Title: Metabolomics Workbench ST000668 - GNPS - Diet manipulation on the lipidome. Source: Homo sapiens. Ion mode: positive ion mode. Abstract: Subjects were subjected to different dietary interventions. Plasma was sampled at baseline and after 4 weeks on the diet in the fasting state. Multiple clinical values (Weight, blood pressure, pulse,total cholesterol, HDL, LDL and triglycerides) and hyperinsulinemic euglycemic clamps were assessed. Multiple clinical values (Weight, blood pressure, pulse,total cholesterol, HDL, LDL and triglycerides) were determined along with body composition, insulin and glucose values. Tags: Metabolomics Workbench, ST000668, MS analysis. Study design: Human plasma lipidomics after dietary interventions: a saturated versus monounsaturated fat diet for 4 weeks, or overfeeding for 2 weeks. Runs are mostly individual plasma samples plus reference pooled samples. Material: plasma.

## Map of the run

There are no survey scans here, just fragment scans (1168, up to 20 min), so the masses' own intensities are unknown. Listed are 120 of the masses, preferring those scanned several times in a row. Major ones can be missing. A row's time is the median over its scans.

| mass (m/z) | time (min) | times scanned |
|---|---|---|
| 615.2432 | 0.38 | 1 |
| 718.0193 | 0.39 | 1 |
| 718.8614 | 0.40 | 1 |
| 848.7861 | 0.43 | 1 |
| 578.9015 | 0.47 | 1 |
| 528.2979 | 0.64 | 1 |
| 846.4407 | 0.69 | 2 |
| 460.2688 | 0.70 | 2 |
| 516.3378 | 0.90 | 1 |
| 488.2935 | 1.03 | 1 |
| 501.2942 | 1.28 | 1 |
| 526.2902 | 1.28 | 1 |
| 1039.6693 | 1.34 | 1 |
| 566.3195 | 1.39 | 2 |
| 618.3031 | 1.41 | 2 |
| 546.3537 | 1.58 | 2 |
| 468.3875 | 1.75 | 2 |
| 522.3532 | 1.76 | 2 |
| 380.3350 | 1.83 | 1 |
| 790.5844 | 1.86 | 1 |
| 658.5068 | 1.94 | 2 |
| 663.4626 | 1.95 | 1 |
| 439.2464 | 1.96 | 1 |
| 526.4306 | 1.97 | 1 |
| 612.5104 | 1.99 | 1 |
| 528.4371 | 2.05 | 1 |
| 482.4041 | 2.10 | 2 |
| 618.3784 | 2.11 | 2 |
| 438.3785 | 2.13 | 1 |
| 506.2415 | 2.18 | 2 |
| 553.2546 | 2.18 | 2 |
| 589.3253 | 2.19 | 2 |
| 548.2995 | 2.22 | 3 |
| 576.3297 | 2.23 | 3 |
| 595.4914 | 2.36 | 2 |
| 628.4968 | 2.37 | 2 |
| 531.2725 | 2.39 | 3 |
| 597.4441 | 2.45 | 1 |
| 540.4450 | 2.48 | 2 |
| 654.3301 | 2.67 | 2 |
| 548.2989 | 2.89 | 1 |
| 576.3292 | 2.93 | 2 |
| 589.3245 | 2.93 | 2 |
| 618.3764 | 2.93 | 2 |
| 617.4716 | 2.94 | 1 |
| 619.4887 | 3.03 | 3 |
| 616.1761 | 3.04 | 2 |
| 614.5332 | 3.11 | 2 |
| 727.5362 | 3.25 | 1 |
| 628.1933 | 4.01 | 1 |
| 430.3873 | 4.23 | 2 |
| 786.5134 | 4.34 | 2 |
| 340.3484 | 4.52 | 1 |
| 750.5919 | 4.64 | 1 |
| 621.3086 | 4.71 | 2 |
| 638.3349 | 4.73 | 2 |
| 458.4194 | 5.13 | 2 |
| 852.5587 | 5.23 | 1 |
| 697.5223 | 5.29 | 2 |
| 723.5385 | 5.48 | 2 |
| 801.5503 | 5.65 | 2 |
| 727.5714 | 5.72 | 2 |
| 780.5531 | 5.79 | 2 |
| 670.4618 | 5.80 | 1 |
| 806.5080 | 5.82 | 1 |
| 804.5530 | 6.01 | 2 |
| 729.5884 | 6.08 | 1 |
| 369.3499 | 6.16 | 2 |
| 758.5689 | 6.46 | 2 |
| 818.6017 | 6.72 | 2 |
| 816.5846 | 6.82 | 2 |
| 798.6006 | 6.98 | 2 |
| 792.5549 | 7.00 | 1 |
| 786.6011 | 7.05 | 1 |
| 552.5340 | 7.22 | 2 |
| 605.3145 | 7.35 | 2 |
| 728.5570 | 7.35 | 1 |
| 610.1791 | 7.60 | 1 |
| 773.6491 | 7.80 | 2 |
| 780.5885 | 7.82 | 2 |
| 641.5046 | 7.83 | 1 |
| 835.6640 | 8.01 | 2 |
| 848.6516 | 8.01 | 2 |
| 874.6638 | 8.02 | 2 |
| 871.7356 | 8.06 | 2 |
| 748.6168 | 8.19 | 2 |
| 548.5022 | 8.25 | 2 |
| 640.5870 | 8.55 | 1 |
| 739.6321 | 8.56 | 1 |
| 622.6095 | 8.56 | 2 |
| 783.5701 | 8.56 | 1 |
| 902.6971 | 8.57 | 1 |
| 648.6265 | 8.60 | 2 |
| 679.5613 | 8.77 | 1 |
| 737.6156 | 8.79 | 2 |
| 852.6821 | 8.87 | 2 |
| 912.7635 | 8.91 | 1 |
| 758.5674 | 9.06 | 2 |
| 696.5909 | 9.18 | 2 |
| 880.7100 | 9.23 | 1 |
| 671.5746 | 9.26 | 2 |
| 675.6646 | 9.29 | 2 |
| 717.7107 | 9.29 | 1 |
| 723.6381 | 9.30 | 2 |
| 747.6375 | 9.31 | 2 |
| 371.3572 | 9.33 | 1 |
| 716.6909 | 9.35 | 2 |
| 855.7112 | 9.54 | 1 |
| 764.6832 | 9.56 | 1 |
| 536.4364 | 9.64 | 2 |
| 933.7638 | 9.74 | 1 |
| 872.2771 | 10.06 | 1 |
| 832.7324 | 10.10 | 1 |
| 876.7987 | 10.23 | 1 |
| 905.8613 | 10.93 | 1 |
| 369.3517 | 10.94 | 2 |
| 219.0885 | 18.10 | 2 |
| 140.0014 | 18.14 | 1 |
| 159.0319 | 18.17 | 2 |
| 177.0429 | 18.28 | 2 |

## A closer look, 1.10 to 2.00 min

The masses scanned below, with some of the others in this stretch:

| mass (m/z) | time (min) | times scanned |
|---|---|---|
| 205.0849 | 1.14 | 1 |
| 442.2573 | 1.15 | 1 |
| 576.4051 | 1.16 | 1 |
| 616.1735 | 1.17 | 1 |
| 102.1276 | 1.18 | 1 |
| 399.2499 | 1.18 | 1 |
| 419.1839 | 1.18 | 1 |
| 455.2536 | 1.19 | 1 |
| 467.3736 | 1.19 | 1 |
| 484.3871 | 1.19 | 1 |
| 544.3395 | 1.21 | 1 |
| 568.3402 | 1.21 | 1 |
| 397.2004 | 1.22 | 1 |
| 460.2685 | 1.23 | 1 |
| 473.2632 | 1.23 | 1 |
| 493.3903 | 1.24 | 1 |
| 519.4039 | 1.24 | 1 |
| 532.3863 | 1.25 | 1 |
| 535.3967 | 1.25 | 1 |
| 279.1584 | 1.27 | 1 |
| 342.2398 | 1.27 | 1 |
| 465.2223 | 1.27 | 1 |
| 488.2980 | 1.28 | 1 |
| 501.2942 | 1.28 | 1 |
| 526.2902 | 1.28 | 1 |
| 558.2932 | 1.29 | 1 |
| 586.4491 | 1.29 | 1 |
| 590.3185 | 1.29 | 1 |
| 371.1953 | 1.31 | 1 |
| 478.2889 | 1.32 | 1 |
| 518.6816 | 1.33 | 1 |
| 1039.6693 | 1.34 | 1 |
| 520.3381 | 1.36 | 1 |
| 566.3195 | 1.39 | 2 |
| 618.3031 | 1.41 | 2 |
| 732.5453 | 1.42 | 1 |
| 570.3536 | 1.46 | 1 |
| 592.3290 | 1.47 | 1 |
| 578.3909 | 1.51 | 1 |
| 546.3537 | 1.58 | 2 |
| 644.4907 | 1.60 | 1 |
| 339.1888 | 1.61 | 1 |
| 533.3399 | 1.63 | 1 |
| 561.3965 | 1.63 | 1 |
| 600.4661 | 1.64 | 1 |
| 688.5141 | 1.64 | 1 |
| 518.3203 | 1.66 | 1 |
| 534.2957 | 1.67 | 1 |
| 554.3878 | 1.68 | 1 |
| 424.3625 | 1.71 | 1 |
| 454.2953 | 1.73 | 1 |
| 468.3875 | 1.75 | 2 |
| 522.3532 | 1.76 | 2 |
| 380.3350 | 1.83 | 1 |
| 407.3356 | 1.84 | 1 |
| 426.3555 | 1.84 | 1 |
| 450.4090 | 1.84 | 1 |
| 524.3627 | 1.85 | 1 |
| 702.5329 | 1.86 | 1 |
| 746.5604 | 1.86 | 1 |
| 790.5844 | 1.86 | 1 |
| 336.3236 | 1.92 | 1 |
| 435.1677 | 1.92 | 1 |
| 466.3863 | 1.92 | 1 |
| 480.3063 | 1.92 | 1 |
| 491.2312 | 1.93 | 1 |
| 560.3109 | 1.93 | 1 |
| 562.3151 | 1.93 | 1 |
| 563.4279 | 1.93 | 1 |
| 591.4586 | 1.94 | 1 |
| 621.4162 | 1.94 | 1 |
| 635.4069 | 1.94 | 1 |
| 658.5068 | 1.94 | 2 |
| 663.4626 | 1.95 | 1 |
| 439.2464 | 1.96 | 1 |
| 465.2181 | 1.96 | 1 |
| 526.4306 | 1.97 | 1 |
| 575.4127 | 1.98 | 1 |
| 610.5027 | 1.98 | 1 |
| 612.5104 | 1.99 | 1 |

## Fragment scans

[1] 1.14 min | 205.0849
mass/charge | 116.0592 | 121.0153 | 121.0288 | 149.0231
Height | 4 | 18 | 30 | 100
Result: Composition C12H13O3+; not identified further. (p = 0.99).
Peak formulas, by exact mass:
149.0231 C8H5O3+ (C4H8 lost)
121.0288 C7H5O2+ (C5H8O lost)
Ranked candidates for C12H14O4 [M+H-H2O]+:
0.41 Monobutyl phthalate, CCCCOC(=O)c1ccccc1C(=O)O
0.59 none of these

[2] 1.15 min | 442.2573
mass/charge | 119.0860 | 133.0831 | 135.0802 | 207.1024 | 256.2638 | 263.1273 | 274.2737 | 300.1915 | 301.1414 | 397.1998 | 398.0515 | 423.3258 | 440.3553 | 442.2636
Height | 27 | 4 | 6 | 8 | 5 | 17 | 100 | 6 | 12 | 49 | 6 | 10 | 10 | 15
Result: Formula candidates: C19H41NO8P+ 0.16. Mass differences fit C2H7N to 397.1998. Fragments with one fitting formula: 119.0860 C9H11+.

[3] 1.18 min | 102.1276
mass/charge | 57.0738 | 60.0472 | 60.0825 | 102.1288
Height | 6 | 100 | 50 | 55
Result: Ion formula probably C6H16N+. Some main peaks are unassigned, so the spectrum may be mixed.

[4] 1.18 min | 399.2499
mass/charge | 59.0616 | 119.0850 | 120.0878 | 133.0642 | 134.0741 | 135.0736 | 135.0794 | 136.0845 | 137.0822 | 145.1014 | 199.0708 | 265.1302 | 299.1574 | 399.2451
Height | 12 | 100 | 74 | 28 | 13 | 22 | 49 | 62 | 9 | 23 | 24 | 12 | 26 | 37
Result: Composition C18H40O7P+; not identified further. This scan alone may not settle the call.

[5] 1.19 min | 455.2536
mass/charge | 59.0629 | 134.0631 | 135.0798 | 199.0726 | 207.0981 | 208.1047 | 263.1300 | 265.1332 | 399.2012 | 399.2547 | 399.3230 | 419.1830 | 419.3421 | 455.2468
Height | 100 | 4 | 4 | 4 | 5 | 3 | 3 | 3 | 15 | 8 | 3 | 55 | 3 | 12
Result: Ion formula probably C26H35N2O5+. This ion alone may not settle the call. Some main peaks are unassigned, so the spectrum may be mixed.

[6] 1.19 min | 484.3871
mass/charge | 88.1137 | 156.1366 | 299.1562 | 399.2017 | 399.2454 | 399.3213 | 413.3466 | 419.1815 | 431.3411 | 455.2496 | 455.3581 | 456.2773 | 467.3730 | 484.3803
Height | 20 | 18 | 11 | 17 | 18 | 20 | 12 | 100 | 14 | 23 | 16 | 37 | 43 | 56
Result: Ion formula probably C24H54NO8+. This scan alone may not settle the call. Some main peaks are unassigned, so the spectrum may be mixed.

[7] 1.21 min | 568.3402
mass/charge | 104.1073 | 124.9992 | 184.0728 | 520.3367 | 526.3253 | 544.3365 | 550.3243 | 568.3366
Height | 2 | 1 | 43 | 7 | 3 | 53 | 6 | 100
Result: lysophosphatidylcholine; LPC 22:6; C30H50NO7P; [M+H]+.
Peak formulas, by exact mass:
568.3366 C30H51NO7P+ precursor
550.3243 C30H49NO6P+ (H2O lost)
526.3253 C28H49NO6P+ (C2H2O lost)
184.0728 C5H15NO4P+

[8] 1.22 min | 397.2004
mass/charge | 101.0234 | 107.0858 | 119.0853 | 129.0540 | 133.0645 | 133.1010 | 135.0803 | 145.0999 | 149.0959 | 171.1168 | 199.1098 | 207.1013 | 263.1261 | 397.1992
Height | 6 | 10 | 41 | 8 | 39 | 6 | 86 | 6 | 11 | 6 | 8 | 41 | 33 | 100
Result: Ion formula probably C24H29O5+. (p = 0.58).
Peak formulas, by exact mass:
397.1992 C24H29O5+ precursor
263.1261 C15H19O4+ (C9H10O lost)
207.1013 C12H15O3+ (C12H14O2 lost)
199.1098 C14H15O+ (C10H14O4 lost)
171.1168 C13H15+
149.0959 C10H13O+
145.0999 C11H13+
135.0803 C9H11O+
133.1010 C10H13+
133.0645 C9H9O+
129.0540 C6H9O3+
119.0853 C9H11+
107.0858 C8H11+
101.0234 C4H5O3+
Ranked candidates for C24H30O6 [M+H-H2O]+:
0.10 Dimethyldibenzylidene sorbitol, Cc1ccc(C2OC3COC(c4ccc(C)c(C)c4)OC3C(C(O)CO)O2)cc1C
0.03 Cc1cc(C)cc(C2OC3COC(c4cc(C)cc(C)c4)OC3C(C(O)CO)O2)c1
0.87 none of these

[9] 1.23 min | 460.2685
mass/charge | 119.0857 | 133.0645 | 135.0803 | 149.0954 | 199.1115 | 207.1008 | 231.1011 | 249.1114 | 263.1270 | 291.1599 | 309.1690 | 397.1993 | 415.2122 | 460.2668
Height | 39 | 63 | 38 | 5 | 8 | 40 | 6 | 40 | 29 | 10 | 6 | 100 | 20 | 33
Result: C26H38NO6+; most likely C26H34O6 as [M+NH4]+. No structure assigned. (p = 0.93).
Peak formulas, by exact mass:
460.2668 C26H38NO6+ precursor
415.2122 C24H31O6+ (C2H7N lost)
397.1993 C24H29O5+
309.1690 C17H25O5+ (C9H13NO lost)
291.1599 C17H23O4+ (C9H15NO2 lost)
263.1270 C15H19O4+ (C11H19NO2 lost)
249.1114 C14H17O4+
231.1011 C14H15O3+
207.1008 C12H15O3+
199.1115 C14H15O+
149.0954 C10H13O+
135.0803 C9H11O+
133.0645 C9H9O+
119.0857 C9H11+

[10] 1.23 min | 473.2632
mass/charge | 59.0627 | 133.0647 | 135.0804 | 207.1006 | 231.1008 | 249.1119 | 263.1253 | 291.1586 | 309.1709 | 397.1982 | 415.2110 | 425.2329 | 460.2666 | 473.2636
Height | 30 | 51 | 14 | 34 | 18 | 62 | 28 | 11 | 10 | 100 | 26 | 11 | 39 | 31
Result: Ion formula probably C22H43NaO7P+. This ion alone may not settle the call. (p = 0.81).
Peak formulas, by exact mass:
473.2636 C22H43NaO7P+ precursor
249.1119 C14H17O4+
135.0804 C9H11O+
133.0647 C9H9O+

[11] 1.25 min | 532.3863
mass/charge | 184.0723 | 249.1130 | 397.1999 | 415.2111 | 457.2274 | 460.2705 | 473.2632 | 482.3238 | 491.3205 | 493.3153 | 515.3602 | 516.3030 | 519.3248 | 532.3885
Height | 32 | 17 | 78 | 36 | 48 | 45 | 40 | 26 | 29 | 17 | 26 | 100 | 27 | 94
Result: Mass differences fit NH3 to 515.3602.

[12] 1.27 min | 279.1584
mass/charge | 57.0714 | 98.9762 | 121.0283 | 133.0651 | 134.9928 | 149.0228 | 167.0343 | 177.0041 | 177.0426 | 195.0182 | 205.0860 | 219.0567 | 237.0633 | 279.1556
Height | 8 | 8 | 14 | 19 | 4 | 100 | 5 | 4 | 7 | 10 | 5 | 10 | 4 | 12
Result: C16H23O4+; most likely C16H22O4 as [M+H]+. No structure assigned. (p = 0.91). Class: Benzene and substituted derivatives.
Peak formulas, by exact mass:
279.1556 C16H23O4+ precursor
205.0860 C12H13O3+ (C4H10O lost)
167.0343 C8H7O4+ (C8H16 lost)
149.0228 C8H5O3+ (C8H18O lost)
133.0651 C9H9O+ (C7H14O3 lost)
121.0283 C7H5O2+ (C9H18O2 lost)
Ranked candidates for C16H22O4 [M+H]+:
0.22 Dibutyl phthalate, CCCCOC(=O)c1ccccc1C(=O)OCCCC
0.08 Diisobutyl phthalate, CC(C)COC(=O)c1ccccc1C(=O)OCC(C)C
0.05 2-(5-methylheptan-2-yloxycarbonyl)benzoic acid, CCC(C)CCC(C)OC(=O)c1ccccc1C(=O)O
0.04 CCC(C)OC(=O)c1ccccc1C(=O)OCC(C)C
0.61 none of these

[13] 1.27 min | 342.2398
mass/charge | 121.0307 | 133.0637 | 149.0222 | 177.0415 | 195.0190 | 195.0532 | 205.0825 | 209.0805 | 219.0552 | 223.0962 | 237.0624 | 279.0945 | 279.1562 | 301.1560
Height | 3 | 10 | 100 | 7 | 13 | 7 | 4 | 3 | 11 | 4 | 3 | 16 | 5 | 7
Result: Ion formula probably C22H32NO2+. This scan alone may not settle the call. Some main peaks are unassigned, so the spectrum may be mixed.

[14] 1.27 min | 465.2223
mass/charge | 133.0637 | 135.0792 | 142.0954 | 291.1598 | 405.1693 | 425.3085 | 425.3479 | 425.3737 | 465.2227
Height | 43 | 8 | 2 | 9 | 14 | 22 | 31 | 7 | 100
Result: Elutes with scan 9, and together they fit one molecule, C26H34O6, as [M+NH4]+ there and [M+Na]+ here. That would make the ion C26H34NaO6+.
Peak formulas, by exact mass:
465.2227 C26H34NaO6+ precursor
405.1693 C23H26NaO5+ (C3H8O lost)
291.1598 C17H23O4+ (C9H11NaO2 lost)

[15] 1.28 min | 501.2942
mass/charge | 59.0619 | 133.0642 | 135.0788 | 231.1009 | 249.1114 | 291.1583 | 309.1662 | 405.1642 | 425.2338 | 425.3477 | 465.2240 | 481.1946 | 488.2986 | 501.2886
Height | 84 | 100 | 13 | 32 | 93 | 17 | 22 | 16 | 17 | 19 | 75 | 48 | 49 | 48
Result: Not annotated.

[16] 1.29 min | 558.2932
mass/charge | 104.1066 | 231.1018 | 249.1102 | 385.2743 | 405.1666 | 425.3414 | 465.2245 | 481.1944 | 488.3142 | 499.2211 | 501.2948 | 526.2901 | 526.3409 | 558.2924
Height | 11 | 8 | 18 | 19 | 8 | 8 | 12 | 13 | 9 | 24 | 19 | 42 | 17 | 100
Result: Mass differences fit C3H9N to 499.2211. Fragments with one fitting formula: 104.1066 C5H14NO+.

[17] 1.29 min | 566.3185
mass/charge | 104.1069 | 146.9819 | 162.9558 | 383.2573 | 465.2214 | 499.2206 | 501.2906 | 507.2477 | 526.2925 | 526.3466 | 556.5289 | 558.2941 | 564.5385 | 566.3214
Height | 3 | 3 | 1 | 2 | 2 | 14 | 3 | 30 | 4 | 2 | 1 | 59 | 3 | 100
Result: Composition C28H50NNaO7P+; not identified further.

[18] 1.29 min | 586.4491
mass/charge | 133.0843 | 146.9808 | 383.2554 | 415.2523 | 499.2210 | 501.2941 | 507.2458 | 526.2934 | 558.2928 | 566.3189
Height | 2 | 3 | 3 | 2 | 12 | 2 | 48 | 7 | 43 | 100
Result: Ion formula probably C29H64NO10+. This scan alone may not settle the call. Some main peaks are unassigned, so the spectrum may be mixed.

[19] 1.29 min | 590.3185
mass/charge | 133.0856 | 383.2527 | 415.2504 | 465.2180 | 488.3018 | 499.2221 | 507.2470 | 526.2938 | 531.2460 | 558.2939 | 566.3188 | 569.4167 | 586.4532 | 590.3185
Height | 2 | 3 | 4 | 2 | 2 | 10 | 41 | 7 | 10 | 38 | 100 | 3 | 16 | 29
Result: Elutes with scan 7, and the two masses fit one molecule, C30H50NO7P, as [M+H]+ there and [M+Na]+ here. That would make the ion C30H50NNaO7P+.

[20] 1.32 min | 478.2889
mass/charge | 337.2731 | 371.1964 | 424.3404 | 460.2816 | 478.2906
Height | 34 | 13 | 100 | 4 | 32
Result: Composition C23H45NO7P+; not identified further. Some main peaks are unassigned, so the spectrum may be mixed.

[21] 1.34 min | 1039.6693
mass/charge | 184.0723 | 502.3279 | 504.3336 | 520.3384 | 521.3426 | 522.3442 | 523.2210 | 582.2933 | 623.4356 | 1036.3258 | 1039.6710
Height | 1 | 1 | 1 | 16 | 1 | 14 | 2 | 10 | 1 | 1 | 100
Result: Ion formula probably C52H101N2O14P2+. This ion alone may not settle the call.

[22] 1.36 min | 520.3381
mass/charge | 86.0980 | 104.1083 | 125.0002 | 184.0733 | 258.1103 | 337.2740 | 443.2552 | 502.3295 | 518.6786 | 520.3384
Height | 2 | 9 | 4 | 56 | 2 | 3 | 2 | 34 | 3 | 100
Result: LPC 18:2, C26H50NO7P, [M+H]+; lysophosphatidylcholine by its class-specific fragments.
Peak formulas, by exact mass:
520.3384 C26H51NO7P+ precursor
502.3295 C26H49NO6P+ (H2O lost)
337.2740 C21H37O3+ (C5H14NO4P lost)
184.0733 C5H15NO4P+
125.0002 C2H6O4P+
104.1083 C5H14NO+

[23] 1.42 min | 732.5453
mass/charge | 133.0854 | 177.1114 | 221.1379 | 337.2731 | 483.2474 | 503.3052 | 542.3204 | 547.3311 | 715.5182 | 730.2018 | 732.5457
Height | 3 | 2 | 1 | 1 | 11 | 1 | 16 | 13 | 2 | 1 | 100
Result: Ion formula probably C36H78NO13+.

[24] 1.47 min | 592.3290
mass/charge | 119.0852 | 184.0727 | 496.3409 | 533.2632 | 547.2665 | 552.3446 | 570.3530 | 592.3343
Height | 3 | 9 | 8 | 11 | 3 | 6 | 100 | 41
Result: Ion formula probably C30H52NNaO7P+. Some main peaks are unassigned, so the spectrum may be mixed.

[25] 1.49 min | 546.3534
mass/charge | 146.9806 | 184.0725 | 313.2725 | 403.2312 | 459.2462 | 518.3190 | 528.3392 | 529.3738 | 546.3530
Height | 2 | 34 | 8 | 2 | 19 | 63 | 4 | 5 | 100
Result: Probably LPC 20:3, C28H52NO7P, as [M+H]+. (p = 0.75).
Peak formulas, by exact mass:
546.3530 C28H53NO7P+ precursor
528.3392 C28H51NO6P+ (H2O lost)
518.3190 C26H49NO7P+ (C2H4 lost)
459.2462 C23H40O7P+ (C5H13N lost)
313.2725 C19H37O3+
184.0725 C5H15NO4P+

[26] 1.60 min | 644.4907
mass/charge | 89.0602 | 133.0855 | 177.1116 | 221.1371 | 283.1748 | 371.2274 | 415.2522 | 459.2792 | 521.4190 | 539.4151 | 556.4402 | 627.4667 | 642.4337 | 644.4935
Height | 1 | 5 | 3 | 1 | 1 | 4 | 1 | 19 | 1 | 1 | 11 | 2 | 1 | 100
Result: C32H70NO11+; most likely C32H66O11 as [M+NH4]+. No structure assigned. (p = 0.77).
Peak formulas, by exact mass:
644.4935 C32H70NO11+ precursor
627.4667 C32H67O11+ (NH3 lost)
539.4151 C28H59O9+ (C4H11NO2 lost)
459.2792 C20H43O11+ (C12H27N lost)
415.2522 C18H39O10+
371.2274 C16H35O9+
221.1371 C10H21O5+
177.1116 C8H17O4+
133.0855 C6H13O3+
89.0602 C4H9O2+
Ranked candidates for C32H66O11 [M+NH4]+:
0.45 CCCCCCCCCCCCOCCOCCOCCOCCOCCOCCOCCOCCOCCOCCO
0.55 none of these

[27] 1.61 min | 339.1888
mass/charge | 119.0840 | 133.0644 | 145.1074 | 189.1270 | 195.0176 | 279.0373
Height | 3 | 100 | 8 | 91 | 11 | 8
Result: Formula candidates: C17H27N2O5+ 0.09.

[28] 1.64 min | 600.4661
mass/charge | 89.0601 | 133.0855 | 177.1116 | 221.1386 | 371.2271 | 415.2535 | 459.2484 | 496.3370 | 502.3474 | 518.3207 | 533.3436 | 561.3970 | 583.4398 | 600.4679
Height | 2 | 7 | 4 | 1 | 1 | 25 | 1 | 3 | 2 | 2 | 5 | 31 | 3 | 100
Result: Composition C30H66NO10+; not identified further.

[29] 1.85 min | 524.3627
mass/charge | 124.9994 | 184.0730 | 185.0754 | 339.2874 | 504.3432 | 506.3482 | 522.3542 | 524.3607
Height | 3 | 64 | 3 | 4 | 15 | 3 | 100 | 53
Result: Composition C26H53NO7P+; not identified further. (p = 0.93) Class: Glycerophospholipids. What was isolated is the M+2 isotope of that ion.

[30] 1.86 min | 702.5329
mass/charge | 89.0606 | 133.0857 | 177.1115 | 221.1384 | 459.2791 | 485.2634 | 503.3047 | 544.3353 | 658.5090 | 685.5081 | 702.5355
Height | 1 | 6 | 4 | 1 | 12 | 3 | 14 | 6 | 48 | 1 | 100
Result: Formula candidates: C39H76NO7S+ 0.10.

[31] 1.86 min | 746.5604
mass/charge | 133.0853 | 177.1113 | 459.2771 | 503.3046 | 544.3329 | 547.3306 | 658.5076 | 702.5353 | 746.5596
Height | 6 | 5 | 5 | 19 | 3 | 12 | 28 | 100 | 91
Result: Ion formula probably C37H80NO13+. This spectrum alone may not be enough to confirm it.

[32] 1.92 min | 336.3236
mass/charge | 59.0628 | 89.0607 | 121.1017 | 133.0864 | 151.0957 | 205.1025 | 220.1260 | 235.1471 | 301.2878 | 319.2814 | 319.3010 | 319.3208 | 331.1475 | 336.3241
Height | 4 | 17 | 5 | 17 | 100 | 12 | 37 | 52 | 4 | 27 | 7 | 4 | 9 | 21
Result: Ion formula probably C22H42NO+. This scan alone may not settle the call. Some main peaks are unassigned, so the spectrum may be mixed.

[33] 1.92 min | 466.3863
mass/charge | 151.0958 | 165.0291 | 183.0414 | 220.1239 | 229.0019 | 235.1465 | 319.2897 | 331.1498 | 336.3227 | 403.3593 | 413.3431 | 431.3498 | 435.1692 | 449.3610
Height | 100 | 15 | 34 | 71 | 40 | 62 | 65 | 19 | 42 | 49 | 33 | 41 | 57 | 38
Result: Ion formula probably C28H52NO4+. (p = 0.59).
Peak formulas, by exact mass:
449.3610 C28H49O4+ (NH3 lost)
431.3498 C28H47O3+ (H2O + NH3 lost)
413.3431 C28H45O2+ (2 H2O + NH3 lost)
403.3593 C27H47O2+ (CH5NO2 lost)
336.3227 C22H42NO+ (C6H10O3 lost)
235.1465 C18H19+
151.0958 C6H15O4+

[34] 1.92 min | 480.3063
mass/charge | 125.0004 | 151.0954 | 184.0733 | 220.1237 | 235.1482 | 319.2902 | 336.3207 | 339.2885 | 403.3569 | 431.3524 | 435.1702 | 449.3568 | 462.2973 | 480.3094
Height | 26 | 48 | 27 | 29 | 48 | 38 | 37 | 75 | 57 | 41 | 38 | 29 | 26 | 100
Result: Ion formula probably C23H47NO7P+.

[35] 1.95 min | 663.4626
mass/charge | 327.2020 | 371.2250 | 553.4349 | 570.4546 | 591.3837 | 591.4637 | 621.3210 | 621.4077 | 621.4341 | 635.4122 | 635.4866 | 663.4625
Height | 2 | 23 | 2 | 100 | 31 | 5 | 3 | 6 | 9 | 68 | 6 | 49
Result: Ion formula probably C33H68NaO11+. This ion alone may not settle the call.

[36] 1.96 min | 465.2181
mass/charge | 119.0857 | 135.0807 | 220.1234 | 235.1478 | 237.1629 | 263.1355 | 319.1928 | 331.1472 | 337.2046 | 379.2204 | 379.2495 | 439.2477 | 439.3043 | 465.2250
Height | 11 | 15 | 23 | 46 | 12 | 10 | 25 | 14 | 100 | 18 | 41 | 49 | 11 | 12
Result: Mass differences fit C3H2O3 to 379.2204. Fragments with one fitting formula: 119.0857 C9H11+.

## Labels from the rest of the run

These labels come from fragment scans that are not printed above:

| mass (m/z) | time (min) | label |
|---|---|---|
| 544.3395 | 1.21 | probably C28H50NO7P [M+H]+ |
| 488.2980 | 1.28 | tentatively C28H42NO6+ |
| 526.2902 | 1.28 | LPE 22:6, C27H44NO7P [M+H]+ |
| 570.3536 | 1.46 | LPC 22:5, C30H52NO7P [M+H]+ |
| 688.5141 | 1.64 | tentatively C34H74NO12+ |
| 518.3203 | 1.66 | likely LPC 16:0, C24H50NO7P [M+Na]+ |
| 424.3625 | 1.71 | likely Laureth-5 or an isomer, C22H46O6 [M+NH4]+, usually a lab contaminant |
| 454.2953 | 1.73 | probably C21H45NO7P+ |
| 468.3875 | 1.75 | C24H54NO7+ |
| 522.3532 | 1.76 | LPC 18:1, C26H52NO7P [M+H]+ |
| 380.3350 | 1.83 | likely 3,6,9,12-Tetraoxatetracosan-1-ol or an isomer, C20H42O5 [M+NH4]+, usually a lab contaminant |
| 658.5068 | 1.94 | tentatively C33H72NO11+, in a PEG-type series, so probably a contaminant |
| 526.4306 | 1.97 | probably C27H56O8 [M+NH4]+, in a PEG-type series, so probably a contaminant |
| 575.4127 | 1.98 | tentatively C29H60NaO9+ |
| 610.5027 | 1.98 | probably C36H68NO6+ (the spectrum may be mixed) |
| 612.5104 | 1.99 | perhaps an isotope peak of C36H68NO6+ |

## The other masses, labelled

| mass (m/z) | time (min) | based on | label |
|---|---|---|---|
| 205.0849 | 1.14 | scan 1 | C12H13O3+ |
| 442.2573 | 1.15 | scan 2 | unknown |
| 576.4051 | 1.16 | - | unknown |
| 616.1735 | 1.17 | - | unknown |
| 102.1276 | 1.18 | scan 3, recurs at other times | tentatively C6H16N+ (the spectrum may be mixed) (perhaps background, or a peak's tail) |
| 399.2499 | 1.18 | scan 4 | probably C18H40O7P+ |
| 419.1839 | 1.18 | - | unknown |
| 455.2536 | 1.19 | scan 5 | tentatively C26H35N2O5+ (the spectrum may be mixed) |
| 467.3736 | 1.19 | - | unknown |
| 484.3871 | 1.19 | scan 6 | tentatively C24H54NO8+ (the spectrum may be mixed) |
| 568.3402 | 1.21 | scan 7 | LPC 22:6, C30H50NO7P [M+H]+ |
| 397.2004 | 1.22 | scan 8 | tentatively C24H29O5+ |
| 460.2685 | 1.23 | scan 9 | probably C26H34O6 [M+NH4]+ |
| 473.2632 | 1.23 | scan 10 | tentatively C22H43NaO7P+ |
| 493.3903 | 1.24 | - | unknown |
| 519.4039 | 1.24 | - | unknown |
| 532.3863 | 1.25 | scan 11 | unknown |
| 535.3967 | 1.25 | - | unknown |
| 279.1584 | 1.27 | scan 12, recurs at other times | probably C16H22O4 [M+H]+ (perhaps background, or a peak's tail) |
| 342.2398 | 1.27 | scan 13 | tentatively C22H32NO2+ (the spectrum may be mixed) |
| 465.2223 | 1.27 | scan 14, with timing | probably [M+Na]+ of the molecule that gives 460.2685 (C26H34O6) |
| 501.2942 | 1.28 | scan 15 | unknown |
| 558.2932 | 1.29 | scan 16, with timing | probably [M+K]+ of the molecule that gives 520.3381 (LPC 18:2) |
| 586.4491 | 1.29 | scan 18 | tentatively C29H64NO10+ (the spectrum may be mixed) |
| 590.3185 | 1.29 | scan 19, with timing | probably [M+Na]+ of the molecule that gives 568.3402 (LPC 22:6) |
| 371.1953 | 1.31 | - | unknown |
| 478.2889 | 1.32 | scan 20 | probably C23H45NO7P+ (the spectrum may be mixed) |
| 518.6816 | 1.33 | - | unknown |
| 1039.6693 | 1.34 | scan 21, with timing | probably [2M+H]+ of the molecule that gives 520.3381 (LPC 18:2) |
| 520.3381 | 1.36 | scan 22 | LPC 18:2, C26H50NO7P [M+H]+ |
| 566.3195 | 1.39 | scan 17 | probably C28H50NNaO7P+ |
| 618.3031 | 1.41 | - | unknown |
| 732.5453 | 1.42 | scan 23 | tentatively C36H78NO13+ |
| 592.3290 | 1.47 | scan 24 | tentatively C30H52NNaO7P+ (the spectrum may be mixed) |
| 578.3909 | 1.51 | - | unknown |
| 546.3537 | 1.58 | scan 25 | likely LPC 20:3, C28H52NO7P [M+H]+ |
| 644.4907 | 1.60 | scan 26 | probably C32H66O11 [M+NH4]+ |
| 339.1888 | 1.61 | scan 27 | unknown |
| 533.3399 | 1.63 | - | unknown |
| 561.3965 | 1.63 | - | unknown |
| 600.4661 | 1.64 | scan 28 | probably C30H66NO10+ |
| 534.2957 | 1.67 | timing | probably [M+K]+ of the molecule that gives 518.3203 (likely LPC 16:0) |
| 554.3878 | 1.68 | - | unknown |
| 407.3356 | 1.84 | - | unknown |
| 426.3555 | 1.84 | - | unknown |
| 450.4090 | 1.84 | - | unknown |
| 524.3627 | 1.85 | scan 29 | perhaps an isotope peak of C26H53NO7P+ |
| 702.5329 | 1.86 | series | likely an ethoxylated polymer, one of a series with steps of C2H4O |
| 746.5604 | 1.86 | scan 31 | tentatively C37H80NO13+, in a PEG-type series, so probably a contaminant |
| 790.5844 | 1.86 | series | likely an ethoxylated polymer, one of a series with steps of C2H4O |
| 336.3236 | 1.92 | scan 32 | tentatively C22H42NO+ (the spectrum may be mixed) |
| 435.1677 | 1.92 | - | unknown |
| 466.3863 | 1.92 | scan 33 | tentatively C28H52NO4+ |
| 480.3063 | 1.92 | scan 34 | tentatively C23H47NO7P+ |
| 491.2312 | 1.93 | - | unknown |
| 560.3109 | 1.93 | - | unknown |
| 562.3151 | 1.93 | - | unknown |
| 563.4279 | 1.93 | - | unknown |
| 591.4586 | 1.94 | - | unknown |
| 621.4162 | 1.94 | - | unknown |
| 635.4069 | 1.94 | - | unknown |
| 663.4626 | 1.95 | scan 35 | tentatively C33H68NaO11+ |
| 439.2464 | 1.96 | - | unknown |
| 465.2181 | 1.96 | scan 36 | unknown |

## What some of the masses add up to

- At 1.21 min, 2 masses probably come from one molecule, LPC 22:6 (C30H50NO7P): 568.3402 [M+H]+ and 590.3185 [M+Na]+.
- At 1.23 min, 2 masses probably come from one molecule, C26H34O6: 460.2685 [M+NH4]+ and 465.2223 [M+Na]+.
- At 1.36 min, 3 masses probably come from one molecule, LPC 18:2 (C26H50NO7P): 520.3381 [M+H]+, 558.2932 [M+K]+ and 1039.6693 [2M+H]+.
- At 1.66 min, 2 masses probably come from one molecule, likely LPC 16:0 (C24H50NO7P): 518.3203 [M+Na]+ and 534.2957 [M+K]+.